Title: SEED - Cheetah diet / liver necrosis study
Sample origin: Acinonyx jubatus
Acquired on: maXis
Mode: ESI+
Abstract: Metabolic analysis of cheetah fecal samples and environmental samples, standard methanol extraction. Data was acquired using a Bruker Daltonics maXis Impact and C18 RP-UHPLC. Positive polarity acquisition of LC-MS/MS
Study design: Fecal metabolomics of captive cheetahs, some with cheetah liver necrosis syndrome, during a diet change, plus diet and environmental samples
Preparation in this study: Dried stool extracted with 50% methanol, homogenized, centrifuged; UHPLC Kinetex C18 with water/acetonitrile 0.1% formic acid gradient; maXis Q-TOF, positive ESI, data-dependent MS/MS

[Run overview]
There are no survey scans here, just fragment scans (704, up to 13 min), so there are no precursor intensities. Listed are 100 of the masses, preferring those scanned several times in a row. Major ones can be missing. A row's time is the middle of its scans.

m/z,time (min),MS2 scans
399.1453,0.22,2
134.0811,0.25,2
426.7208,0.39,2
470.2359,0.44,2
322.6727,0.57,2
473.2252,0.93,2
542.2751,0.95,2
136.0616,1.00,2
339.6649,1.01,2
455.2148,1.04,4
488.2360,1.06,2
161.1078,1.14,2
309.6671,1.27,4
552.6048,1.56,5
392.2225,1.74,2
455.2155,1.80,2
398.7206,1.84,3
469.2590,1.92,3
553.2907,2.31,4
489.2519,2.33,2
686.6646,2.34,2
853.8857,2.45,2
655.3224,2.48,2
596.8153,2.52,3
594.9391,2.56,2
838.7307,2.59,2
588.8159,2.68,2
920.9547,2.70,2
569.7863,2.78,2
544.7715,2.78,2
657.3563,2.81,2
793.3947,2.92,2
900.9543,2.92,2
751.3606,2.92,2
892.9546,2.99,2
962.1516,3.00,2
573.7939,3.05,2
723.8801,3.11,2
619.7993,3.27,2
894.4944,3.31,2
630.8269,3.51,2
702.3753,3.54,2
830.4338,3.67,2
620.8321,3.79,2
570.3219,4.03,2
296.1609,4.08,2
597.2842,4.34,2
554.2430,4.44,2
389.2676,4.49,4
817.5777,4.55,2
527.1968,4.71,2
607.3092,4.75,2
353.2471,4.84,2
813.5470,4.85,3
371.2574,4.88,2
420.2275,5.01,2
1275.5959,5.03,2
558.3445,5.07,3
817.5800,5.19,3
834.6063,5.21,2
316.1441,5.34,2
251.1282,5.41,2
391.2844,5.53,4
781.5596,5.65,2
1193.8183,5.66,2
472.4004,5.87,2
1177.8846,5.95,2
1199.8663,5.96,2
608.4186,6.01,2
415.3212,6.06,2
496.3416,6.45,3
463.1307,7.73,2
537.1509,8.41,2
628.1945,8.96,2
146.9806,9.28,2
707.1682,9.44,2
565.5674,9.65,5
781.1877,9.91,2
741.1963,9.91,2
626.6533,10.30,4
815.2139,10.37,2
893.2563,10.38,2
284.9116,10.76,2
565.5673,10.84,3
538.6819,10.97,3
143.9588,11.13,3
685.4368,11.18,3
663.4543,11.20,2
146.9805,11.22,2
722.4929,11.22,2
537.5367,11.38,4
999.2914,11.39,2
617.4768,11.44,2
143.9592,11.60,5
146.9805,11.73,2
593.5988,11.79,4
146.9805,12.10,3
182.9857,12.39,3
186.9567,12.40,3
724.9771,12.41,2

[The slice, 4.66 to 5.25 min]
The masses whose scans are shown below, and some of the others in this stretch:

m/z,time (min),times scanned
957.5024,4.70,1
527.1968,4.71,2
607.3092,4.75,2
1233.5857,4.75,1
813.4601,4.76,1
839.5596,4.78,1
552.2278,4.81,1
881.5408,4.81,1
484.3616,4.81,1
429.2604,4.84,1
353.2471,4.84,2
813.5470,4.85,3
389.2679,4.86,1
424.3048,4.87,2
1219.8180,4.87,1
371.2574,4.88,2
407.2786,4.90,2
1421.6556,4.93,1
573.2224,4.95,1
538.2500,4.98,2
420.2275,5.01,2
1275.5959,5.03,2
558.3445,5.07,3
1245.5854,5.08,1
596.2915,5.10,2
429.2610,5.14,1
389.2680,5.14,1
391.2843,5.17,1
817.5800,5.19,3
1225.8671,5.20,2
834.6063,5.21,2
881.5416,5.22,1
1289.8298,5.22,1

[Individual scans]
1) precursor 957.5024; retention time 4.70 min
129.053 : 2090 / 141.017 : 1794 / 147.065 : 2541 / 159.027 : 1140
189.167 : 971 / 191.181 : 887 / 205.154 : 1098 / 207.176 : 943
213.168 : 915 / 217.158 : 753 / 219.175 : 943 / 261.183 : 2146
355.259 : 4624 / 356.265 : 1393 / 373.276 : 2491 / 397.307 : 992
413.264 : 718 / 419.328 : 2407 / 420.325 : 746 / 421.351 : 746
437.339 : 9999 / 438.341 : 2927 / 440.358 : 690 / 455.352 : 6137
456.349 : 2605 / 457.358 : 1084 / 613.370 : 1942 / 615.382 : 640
C48H77O19+; most likely C48H76O19 as [M+H]+. No structure assigned. Estimated probability 0.76.
Peak assignments:
129.053 = C6H9O3+
141.017 = C6H5O4+
147.065 = C6H11O4+
159.027 = C6H7O5+
217.158 = C15H21O+
219.175 = C15H23O+
261.183 = C17H25O2+
355.259 = C24H35O2+
373.276 = C24H37O3+
397.307 = C27H41O2+
413.264 = C26H37O4+
419.328 = C30H43O+
421.351 = C23H49O6+
437.339 = C30H45O2+
455.352 = C30H47O3+
615.382 = C36H55O8+

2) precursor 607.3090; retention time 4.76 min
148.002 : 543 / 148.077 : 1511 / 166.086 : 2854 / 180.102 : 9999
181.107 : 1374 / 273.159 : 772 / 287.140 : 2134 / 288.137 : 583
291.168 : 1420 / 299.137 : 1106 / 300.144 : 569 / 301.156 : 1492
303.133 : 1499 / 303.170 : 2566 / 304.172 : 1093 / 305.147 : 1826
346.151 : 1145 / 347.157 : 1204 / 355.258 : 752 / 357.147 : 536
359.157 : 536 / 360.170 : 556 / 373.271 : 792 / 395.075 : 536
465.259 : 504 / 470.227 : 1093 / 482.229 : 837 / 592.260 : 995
C33H43N4O7+; most likely C33H42N4O7 as [M+H]+. No structure assigned. Estimated probability 0.93.
Peak assignments:
166.086 = C9H12NO2+
180.102 = C10H14NO2+
273.159 = C16H21N2O2+
288.137 = C20H18NO+
300.144 = C14H22NO6+
360.170 = C22H22N3O2+

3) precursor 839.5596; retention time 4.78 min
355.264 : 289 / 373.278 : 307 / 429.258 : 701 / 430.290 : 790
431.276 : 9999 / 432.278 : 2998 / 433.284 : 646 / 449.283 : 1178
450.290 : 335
The ion is C48H80NaO10+. Estimated probability 1.00.

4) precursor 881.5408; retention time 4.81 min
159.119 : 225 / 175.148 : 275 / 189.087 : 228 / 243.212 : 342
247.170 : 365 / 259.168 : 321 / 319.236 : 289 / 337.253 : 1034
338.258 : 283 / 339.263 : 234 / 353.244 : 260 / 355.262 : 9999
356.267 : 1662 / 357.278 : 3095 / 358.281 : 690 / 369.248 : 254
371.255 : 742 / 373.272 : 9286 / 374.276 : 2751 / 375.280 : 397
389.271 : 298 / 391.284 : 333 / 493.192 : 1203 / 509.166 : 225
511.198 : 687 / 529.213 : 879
Tentative composition C49H78NaO12+. This ion alone may not settle the call. Estimated probability 0.83.
Peak assignments:
511.198 = C26H32NaO9+

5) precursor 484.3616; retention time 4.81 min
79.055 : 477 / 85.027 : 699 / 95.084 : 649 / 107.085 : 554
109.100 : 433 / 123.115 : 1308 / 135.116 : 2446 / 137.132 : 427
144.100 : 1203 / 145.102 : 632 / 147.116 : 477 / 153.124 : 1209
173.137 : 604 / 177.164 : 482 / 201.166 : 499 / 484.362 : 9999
Tentative composition C27H50NO6+. Estimated probability 0.71.
Peak assignments:
79.055 = C6H7+
85.027 = C4H5O2+
95.084 = C7H11+
107.085 = C8H11+
109.100 = C8H13+
123.115 = C9H15+
135.116 = C10H15+
137.132 = C10H17+
144.100 = C7H14NO2+
145.102 = C11H13+
147.116 = C11H15+
177.164 = C13H21+
484.362 = C27H50NO6+ precursor

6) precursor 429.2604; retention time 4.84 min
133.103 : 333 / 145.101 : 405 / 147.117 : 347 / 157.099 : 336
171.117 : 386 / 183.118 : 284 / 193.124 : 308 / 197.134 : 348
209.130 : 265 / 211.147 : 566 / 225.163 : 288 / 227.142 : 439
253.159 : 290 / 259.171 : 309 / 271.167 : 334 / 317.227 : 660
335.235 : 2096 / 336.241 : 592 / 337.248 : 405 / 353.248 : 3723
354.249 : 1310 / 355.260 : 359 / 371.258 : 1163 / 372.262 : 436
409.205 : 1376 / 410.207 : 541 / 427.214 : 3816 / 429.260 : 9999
The ion is C24H38NaO5+. Estimated probability 1.00.
Peak assignments:
133.103 = C10H13+
145.101 = C11H13+
147.117 = C11H15+
171.117 = C13H15+
183.118 = C14H15+
193.124 = C12H17O2+
197.134 = C15H17+
259.171 = C17H23O2+
353.248 = C24H33O2+
355.260 = C22H36NaO2+ loss of C2H2O3
429.260 = C24H38NaO5+ precursor

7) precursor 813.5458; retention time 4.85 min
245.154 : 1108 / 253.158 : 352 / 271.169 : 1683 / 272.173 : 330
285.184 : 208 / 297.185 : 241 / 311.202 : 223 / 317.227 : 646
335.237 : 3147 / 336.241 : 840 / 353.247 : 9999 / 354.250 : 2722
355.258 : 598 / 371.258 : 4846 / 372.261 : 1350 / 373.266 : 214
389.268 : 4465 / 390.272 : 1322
The ion is C48H77O10+. Estimated probability 1.00.
Peak assignments:
245.154 = C16H21O2+
271.169 = C18H23O2+
317.227 = C24H29+
335.237 = C24H31O+
353.247 = C24H33O2+
355.258 = C24H35O2+
371.258 = C24H35O3+
389.268 = C24H37O4+

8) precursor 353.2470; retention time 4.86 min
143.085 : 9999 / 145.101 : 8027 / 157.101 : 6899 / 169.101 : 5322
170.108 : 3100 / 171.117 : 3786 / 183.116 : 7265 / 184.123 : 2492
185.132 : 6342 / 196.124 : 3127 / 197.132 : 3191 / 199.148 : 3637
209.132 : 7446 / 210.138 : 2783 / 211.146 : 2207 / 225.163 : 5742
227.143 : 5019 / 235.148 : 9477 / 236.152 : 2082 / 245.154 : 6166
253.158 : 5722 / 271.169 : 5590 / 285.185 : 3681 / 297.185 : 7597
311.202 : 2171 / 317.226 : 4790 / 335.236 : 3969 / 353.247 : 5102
The ion is C24H33O2+. Possibly formed in the source. Estimated probability 1.00.
Peak assignments:
143.085 = C11H11+
145.101 = C11H13+
157.101 = C12H13+
169.101 = C13H13+
171.117 = C13H15+
183.116 = C14H15+
185.132 = C14H17+
197.132 = C15H17+
199.148 = C15H19+
209.132 = C16H17+
211.146 = C16H19+
225.163 = C17H21+
227.143 = C16H19O+
235.148 = C18H19+
245.154 = C16H21O2+
253.158 = C18H21O+
271.169 = C18H23O2+ loss of C6H10
285.185 = C19H25O2+ loss of C5H8
297.185 = C20H25O2+ loss of C4H8
311.202 = C21H27O2+ loss of C3H6
317.226 = C24H29+ loss of 2 H2O
335.236 = C24H31O+ loss of H2O
353.247 = C24H33O2+ precursor

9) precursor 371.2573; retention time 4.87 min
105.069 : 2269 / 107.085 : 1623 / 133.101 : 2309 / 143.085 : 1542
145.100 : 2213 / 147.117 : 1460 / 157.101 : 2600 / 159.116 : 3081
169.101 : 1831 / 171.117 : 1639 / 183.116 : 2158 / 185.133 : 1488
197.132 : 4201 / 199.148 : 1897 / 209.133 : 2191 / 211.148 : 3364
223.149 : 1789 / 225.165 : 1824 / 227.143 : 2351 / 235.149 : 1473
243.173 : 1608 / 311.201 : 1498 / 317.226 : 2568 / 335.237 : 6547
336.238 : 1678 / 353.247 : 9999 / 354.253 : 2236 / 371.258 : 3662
The ion is C24H35O3+. Estimated probability 1.00. Class: Steroids and steroid derivatives. Possibly formed in the source.
Peak assignments:
105.069 = C8H9+
107.085 = C8H11+
133.101 = C10H13+
143.085 = C11H11+
145.100 = C11H13+
147.117 = C11H15+
157.101 = C12H13+
159.116 = C12H15+
169.101 = C13H13+
171.117 = C13H15+
183.116 = C14H15+
185.133 = C14H17+
197.132 = C15H17+
199.148 = C15H19+
209.133 = C16H17+
211.148 = C16H19+
223.149 = C17H19+
225.165 = C17H21+
227.143 = C16H19O+
243.173 = C17H23O+
311.201 = C21H27O2+ loss of C3H8O
317.226 = C24H29+ loss of 3 H2O
335.237 = C24H31O+ loss of 2 H2O
353.247 = C24H33O2+ loss of H2O
371.258 = C24H35O3+ precursor

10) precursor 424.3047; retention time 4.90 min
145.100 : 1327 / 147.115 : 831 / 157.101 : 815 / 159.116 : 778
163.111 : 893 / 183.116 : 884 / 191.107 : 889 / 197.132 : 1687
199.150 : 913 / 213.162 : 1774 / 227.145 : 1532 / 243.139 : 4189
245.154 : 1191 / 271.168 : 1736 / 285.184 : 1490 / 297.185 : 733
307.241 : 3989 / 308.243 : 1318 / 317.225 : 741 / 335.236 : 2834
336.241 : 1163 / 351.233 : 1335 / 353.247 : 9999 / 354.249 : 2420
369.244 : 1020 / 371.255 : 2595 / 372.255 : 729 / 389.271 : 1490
[M+NH4]+ of C24H38O5, probably 3-alpha-7-beta-12-keto, CC(CCC(=O)O)C1CCC2C3C(O)CC4CC(O)CCC4(C)C3CC(=O)C12C. Estimated probability 0.73.
Peak assignments:
145.100 = C11H13+
147.115 = C11H15+
157.101 = C12H13+
159.116 = C12H15+
163.111 = C11H15O+
183.116 = C14H15+
191.107 = C12H15O2+
197.132 = C15H17+
213.162 = C16H21+
227.145 = C16H19O+
307.241 = C23H31+
335.236 = C24H31O+
353.247 = C24H33O2+
371.255 = C24H35O3+ loss of 2 H2O + NH3
389.271 = C24H37O4+ loss of H2O + NH3
Candidates for C24H38O5 [M+NH4]+, with the chance of each:
3-alpha-7-beta-12-keto, CC(CCC(=O)O)C1CCC2C3C(O)CC4CC(O)CCC4(C)C3CC(=O)C12C: 0.73
CC(CCC(=O)O)C1CC(=O)C2C3CCC4CC(O)CCC4(C)C3CC(O)C12C: 0.03
other: 0.24

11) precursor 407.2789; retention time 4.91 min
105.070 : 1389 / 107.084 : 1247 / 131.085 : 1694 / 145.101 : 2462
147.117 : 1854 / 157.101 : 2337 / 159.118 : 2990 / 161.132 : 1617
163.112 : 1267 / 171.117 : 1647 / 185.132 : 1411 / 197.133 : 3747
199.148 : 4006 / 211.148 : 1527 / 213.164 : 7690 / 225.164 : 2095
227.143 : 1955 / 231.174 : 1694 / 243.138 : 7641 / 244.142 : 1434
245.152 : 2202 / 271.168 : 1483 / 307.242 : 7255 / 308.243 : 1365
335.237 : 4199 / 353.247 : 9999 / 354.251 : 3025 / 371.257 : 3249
Comes out with scan 10, and together they fit one molecule, C24H38O5, as [M+NH4]+ there and [M+H]+ here. Neutral formula C24H38O5 ([M+H]+); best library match 3-alpha-7-beta-12-keto, SMILES CC(CCC(=O)O)C1CCC2C3C(O)CC4CC(O)CCC4(C)C3CC(=O)C12C.
Peak assignments:
105.070 = C8H9+
107.084 = C8H11+
131.085 = C10H11+
145.101 = C11H13+
147.117 = C11H15+
157.101 = C12H13+
159.118 = C12H15+
161.132 = C12H17+
163.112 = C11H15O+
171.117 = C13H15+
185.132 = C14H17+
197.133 = C15H17+
199.148 = C15H19+
211.148 = C16H19+
213.164 = C16H21+
231.174 = C16H23O+
245.152 = C16H21O2+
307.242 = C23H31+
335.237 = C24H31O+
353.247 = C24H33O2+ loss of 3 H2O
371.257 = C24H35O3+ loss of 2 H2O

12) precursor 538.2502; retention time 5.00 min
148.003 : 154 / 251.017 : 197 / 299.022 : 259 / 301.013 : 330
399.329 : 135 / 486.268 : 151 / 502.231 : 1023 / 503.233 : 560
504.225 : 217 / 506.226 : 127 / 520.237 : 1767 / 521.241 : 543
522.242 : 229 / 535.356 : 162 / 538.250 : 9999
Tentative composition C30H34F2N3O4+. A better scan would help confirm this. Estimated probability 0.85.
Peak assignments:
502.231 = C30H30F2N3O2+ loss of 2 H2O
503.233 = C30H32FN2O4+ loss of H2FN
504.225 = C29H31FN3O4+ loss of CH3F
506.226 = C29H30F2N3O3+ loss of CH4O
520.237 = C30H32F2N3O3+ loss of H2O
538.250 = C30H34F2N3O4+ precursor
Candidates for C30H33F2N3O4 [M+H]+, with the chance of each:
CC(C)(O)c1ccc(CN2CCC(c3ccc4ncc(C5CCC(=O)NC5=O)cc4c3F)C(C)(O)C2)cc1F: 0.26
Cc1cccc(C(F)F)c1Oc1ccc(C(C)(C)O)cc1-c1cn(C)c(=O)c2[nH]c(C(=O)NC(C)(C)C)cc12: 0.06
Cc1cc(F)cc(C)c1Oc1ccc(C(C)(O)CF)cc1-c1cn(C)c(=O)c2[nH]c(C(=O)NC(C)(C)C)cc12: 0.03
other: 0.65

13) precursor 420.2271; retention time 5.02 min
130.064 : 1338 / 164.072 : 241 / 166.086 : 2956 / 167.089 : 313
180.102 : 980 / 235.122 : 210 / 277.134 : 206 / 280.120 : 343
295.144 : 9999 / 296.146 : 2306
Tentative composition C25H30N3O3+. Estimated probability 0.61.
Peak assignments:
130.064 = C9H8N+
166.086 = C9H12NO2+
180.102 = C10H14NO2+

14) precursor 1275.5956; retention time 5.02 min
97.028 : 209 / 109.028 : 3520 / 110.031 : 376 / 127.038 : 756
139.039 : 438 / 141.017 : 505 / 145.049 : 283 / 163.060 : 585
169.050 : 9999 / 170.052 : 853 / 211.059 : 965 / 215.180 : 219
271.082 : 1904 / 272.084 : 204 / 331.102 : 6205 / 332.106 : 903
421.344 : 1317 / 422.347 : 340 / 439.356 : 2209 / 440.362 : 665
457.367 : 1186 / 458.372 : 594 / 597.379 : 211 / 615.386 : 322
Likely Soyasaponin Af, CC(=O)OCC1OC(OC2C(O)COC(OC3C(O)C(C)(C)CC4C5=CCC6C7(C)CCC(OC8OC(C(=O)O)C(O)C(O)C8OC8OC(CO)C(O)C(O)C8O)C(C)(CO)C7CCC6(C)C5(C)CCC43C)C2O)C(OC(C)=O)C(OC(C)=O)C1OC(C)=O or a close isomer (C61H94O28, [M+H]+). Estimated probability 0.78.
Peak assignments:
109.028 = C6H5O2+
127.038 = C6H7O3+
139.039 = C7H7O3+
141.017 = C6H5O4+
163.060 = C6H11O5+
169.050 = C8H9O4+
211.059 = C10H11O5+
271.082 = C12H15O7+
331.102 = C14H19O9+
421.344 = C30H45O+
439.356 = C30H47O2+
457.367 = C30H49O3+

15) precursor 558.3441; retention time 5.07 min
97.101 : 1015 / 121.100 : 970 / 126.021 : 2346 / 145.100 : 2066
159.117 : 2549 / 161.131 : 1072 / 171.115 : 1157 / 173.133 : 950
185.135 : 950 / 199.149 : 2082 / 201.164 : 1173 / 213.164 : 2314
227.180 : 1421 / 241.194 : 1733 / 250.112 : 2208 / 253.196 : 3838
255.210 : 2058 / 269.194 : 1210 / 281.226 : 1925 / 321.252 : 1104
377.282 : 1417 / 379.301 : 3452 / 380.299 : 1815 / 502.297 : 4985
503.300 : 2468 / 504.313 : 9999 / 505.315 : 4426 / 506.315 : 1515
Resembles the [M+H]+ spectrum of a known compound (CC(CCC(O)C(C)C(=O)NCCS(=O)(=O)O)C1CCC2C3C(O)CC4CC(O)CCC4(C)C3CC(O)C12C, m/z 574.3408); the precursor differs by -O. (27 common, 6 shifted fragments) Formula C29H51NO7S, [M+H]+. Reads as one oxygen fewer (a deoxy form). The link is tentative.
Peak assignments:
126.021 = C2H8NO3S+
145.100 = C11H13+
159.117 = C12H15+
161.131 = C12H17+
171.115 = C13H15+
185.135 = C11H21S+
241.194 = C18H25+
250.112 = C10H20NO4S+
504.313 = C29H46NO4S+ loss of 3 H2O

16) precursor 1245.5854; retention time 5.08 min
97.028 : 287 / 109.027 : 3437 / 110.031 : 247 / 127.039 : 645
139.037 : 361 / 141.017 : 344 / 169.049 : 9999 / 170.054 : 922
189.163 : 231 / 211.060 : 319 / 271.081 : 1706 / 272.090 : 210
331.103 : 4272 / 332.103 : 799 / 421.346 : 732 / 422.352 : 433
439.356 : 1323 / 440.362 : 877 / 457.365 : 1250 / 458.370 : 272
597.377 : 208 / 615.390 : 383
[M+H]+ of C60H92O27; a weak lead is Soyasaponin Ah, CC(=O)OCC1OC(OC2C(O)COC(OC3C(O)C(C)(C)CC4C5=CCC6C7(C)CCC(OC8OC(C(=O)O)C(O)C(O)C8OC8OCC(O)C(O)C8O)C(C)(CO)C7CCC6(C)C5(C)CCC43C)C2O)C(OC(C)=O)C(OC(C)=O)C1OC(C)=O or something close to it. Estimated probability 0.69.
Peak assignments:
109.027 = C6H5O2+
127.039 = C6H7O3+
169.049 = C8H9O4+
271.081 = C12H15O7+
331.103 = C14H19O9+
421.346 = C30H45O+
439.356 = C30H47O2+
457.365 = C30H49O3+

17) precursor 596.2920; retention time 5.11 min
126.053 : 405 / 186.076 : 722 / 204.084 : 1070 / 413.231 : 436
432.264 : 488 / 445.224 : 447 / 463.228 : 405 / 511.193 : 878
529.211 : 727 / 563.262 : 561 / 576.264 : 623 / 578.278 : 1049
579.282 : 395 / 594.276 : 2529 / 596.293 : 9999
Tentative composition C26H46NO14+. A better scan would help confirm this. Estimated probability 0.62.
Peak assignments:
126.053 = C6H8NO2+
186.076 = C8H12NO4+
204.084 = C8H14NO5+
413.231 = C25H33O5+
463.228 = C25H35O8+
578.278 = C26H44NO13+ loss of H2O
596.293 = C26H46NO14+ precursor
Candidates for C26H47NO15 [M+H-H2O]+, with the chance of each:
CCCCCCOC1OC(CO)C(O)C(OC2OC(CO)C(O)C(O)C2NC(C)=O)C1OC1OC(C)C(O)C(O)C1O: 0.16
other: 0.84

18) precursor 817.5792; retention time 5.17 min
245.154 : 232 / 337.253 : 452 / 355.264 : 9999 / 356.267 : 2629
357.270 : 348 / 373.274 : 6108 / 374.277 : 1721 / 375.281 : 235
The ion is C48H81O10+. Estimated probability 1.00. Class: Steroids and steroid derivatives.
Peak assignments:
355.264 = C24H35O2+
373.274 = C24H37O3+

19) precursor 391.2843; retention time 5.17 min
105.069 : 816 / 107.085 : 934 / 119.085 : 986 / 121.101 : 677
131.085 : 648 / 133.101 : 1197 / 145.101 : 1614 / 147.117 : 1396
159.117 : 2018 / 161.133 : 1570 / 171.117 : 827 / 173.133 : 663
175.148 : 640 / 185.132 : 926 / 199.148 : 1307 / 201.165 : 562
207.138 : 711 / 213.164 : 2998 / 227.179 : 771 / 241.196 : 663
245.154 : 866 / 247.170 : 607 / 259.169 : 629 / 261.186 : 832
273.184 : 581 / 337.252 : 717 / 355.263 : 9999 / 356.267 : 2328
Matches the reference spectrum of cholic acid. Formula C24H40O5, ion [M+H-H2O]+, structure CC(CCC(=O)O)C1CCC2C3C(O)CC4CC(O)CCC4(C)C3CC(O)C12C. Alternative with the same formula: CC(CCC(=O)O)C1CCC2(O)C3C(O)CC4CC(O)CCC4(C)C3CCC12C.
Peak assignments:
105.069 = C8H9+
107.085 = C8H11+
119.085 = C9H11+
121.101 = C9H13+
131.085 = C10H11+
133.101 = C10H13+
145.101 = C11H13+
147.117 = C11H15+
159.117 = C12H15+
161.133 = C12H17+
171.117 = C13H15+
173.133 = C13H17+
175.148 = C13H19+
185.132 = C14H17+
199.148 = C15H19+
201.165 = C15H21+
207.138 = C13H19O2+
213.164 = C16H21+
227.179 = C17H23+
241.196 = C18H25+
245.154 = C16H21O2+
247.170 = C16H23O2+
259.169 = C17H23O2+
261.186 = C17H25O2+
273.184 = C18H25O2+
337.252 = C24H33O+ loss of 3 H2O
355.263 = C24H35O2+ loss of 2 H2O

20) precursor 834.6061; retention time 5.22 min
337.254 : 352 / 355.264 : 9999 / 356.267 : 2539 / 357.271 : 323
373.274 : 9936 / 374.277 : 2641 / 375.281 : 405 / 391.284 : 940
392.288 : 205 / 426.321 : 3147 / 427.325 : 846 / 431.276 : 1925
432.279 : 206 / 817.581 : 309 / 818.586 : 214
Comes out with scan 19, and together they fit one molecule, C24H40O5, as [M+H-H2O]+ there and [2M+NH4]+ here. So this ion is probably C48H84NO10+.
Peak assignments:
355.264 = C24H35O2+
373.274 = C24H37O3+
391.284 = C24H39O4+
426.321 = C24H44NO5+

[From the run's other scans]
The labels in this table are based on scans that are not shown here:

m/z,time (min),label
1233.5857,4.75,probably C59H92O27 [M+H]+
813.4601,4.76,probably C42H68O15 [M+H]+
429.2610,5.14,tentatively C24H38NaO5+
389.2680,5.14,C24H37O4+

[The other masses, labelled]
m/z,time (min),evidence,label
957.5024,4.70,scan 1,probably C48H76O19 [M+H]+
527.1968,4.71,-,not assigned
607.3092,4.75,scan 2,probably C33H42N4O7 [M+H]+
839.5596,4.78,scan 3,C48H80NaO10+
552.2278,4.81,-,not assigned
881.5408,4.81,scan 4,tentatively C49H78NaO12+
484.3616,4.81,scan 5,tentatively C27H50NO6+
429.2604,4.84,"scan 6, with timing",probably [M+Na]+ of the molecule that gives 407.2786 (putatively 3-alpha-7-beta-12-keto)
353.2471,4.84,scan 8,C24H33O2+
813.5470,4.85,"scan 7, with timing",probably [2M+H]+ of the molecule that gives 407.2786 (putatively 3-alpha-7-beta-12-keto)
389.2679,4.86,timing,probably [M+H-H2O]+ of the molecule that gives 407.2786 (putatively 3-alpha-7-beta-12-keto)
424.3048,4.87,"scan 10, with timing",probably [M+NH4]+ of the molecule that gives 407.2786 (putatively 3-alpha-7-beta-12-keto)
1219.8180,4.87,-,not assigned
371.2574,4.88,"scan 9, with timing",probably [M+H-2H2O]+ of the molecule that gives 407.2786 (putatively 3-alpha-7-beta-12-keto)
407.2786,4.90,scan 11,"putatively 3-alpha-7-beta-12-keto, C24H38O5 [M+H]+"
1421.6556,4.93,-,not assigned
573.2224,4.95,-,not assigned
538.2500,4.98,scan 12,tentatively C30H34F2N3O4+
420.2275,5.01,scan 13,tentatively C25H30N3O3+
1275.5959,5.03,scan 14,"likely Soyasaponin Af or an isomer, C61H94O28 [M+H]+"
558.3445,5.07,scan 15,probably C29H51NO7S [M+H]+
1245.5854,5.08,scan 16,"tentatively Soyasaponin Ah or an isomer, C60H92O27 [M+H]+"
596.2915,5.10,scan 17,tentatively C26H46NO14+
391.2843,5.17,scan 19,"putatively cholic acid or an isomer, C24H40O5 [M+H-H2O]+"
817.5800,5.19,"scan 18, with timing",probably [2M+H]+ of the molecule that gives 391.2843 (putatively cholic acid or an isomer)
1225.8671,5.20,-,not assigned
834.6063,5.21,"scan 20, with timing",probably [2M+NH4]+ of the molecule that gives 391.2843 (putatively cholic acid or an isomer)
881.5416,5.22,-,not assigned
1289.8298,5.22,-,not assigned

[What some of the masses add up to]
- At 4.90 min, 6 masses probably come from one molecule, putatively 3-alpha-7-beta-12-keto (C24H38O5): 407.2786 [M+H]+, 429.2604 [M+Na]+, 424.3048 [M+NH4]+, 389.2679 [M+H-H2O]+, 371.2574 [M+H-2H2O]+ and 813.5470 [2M+H]+.
- At 5.17 min, 3 masses probably come from one molecule, putatively cholic acid or an isomer (C24H40O5): 391.2843 [M+H-H2O]+, 817.5800 [2M+H]+ and 834.6063 [2M+NH4]+.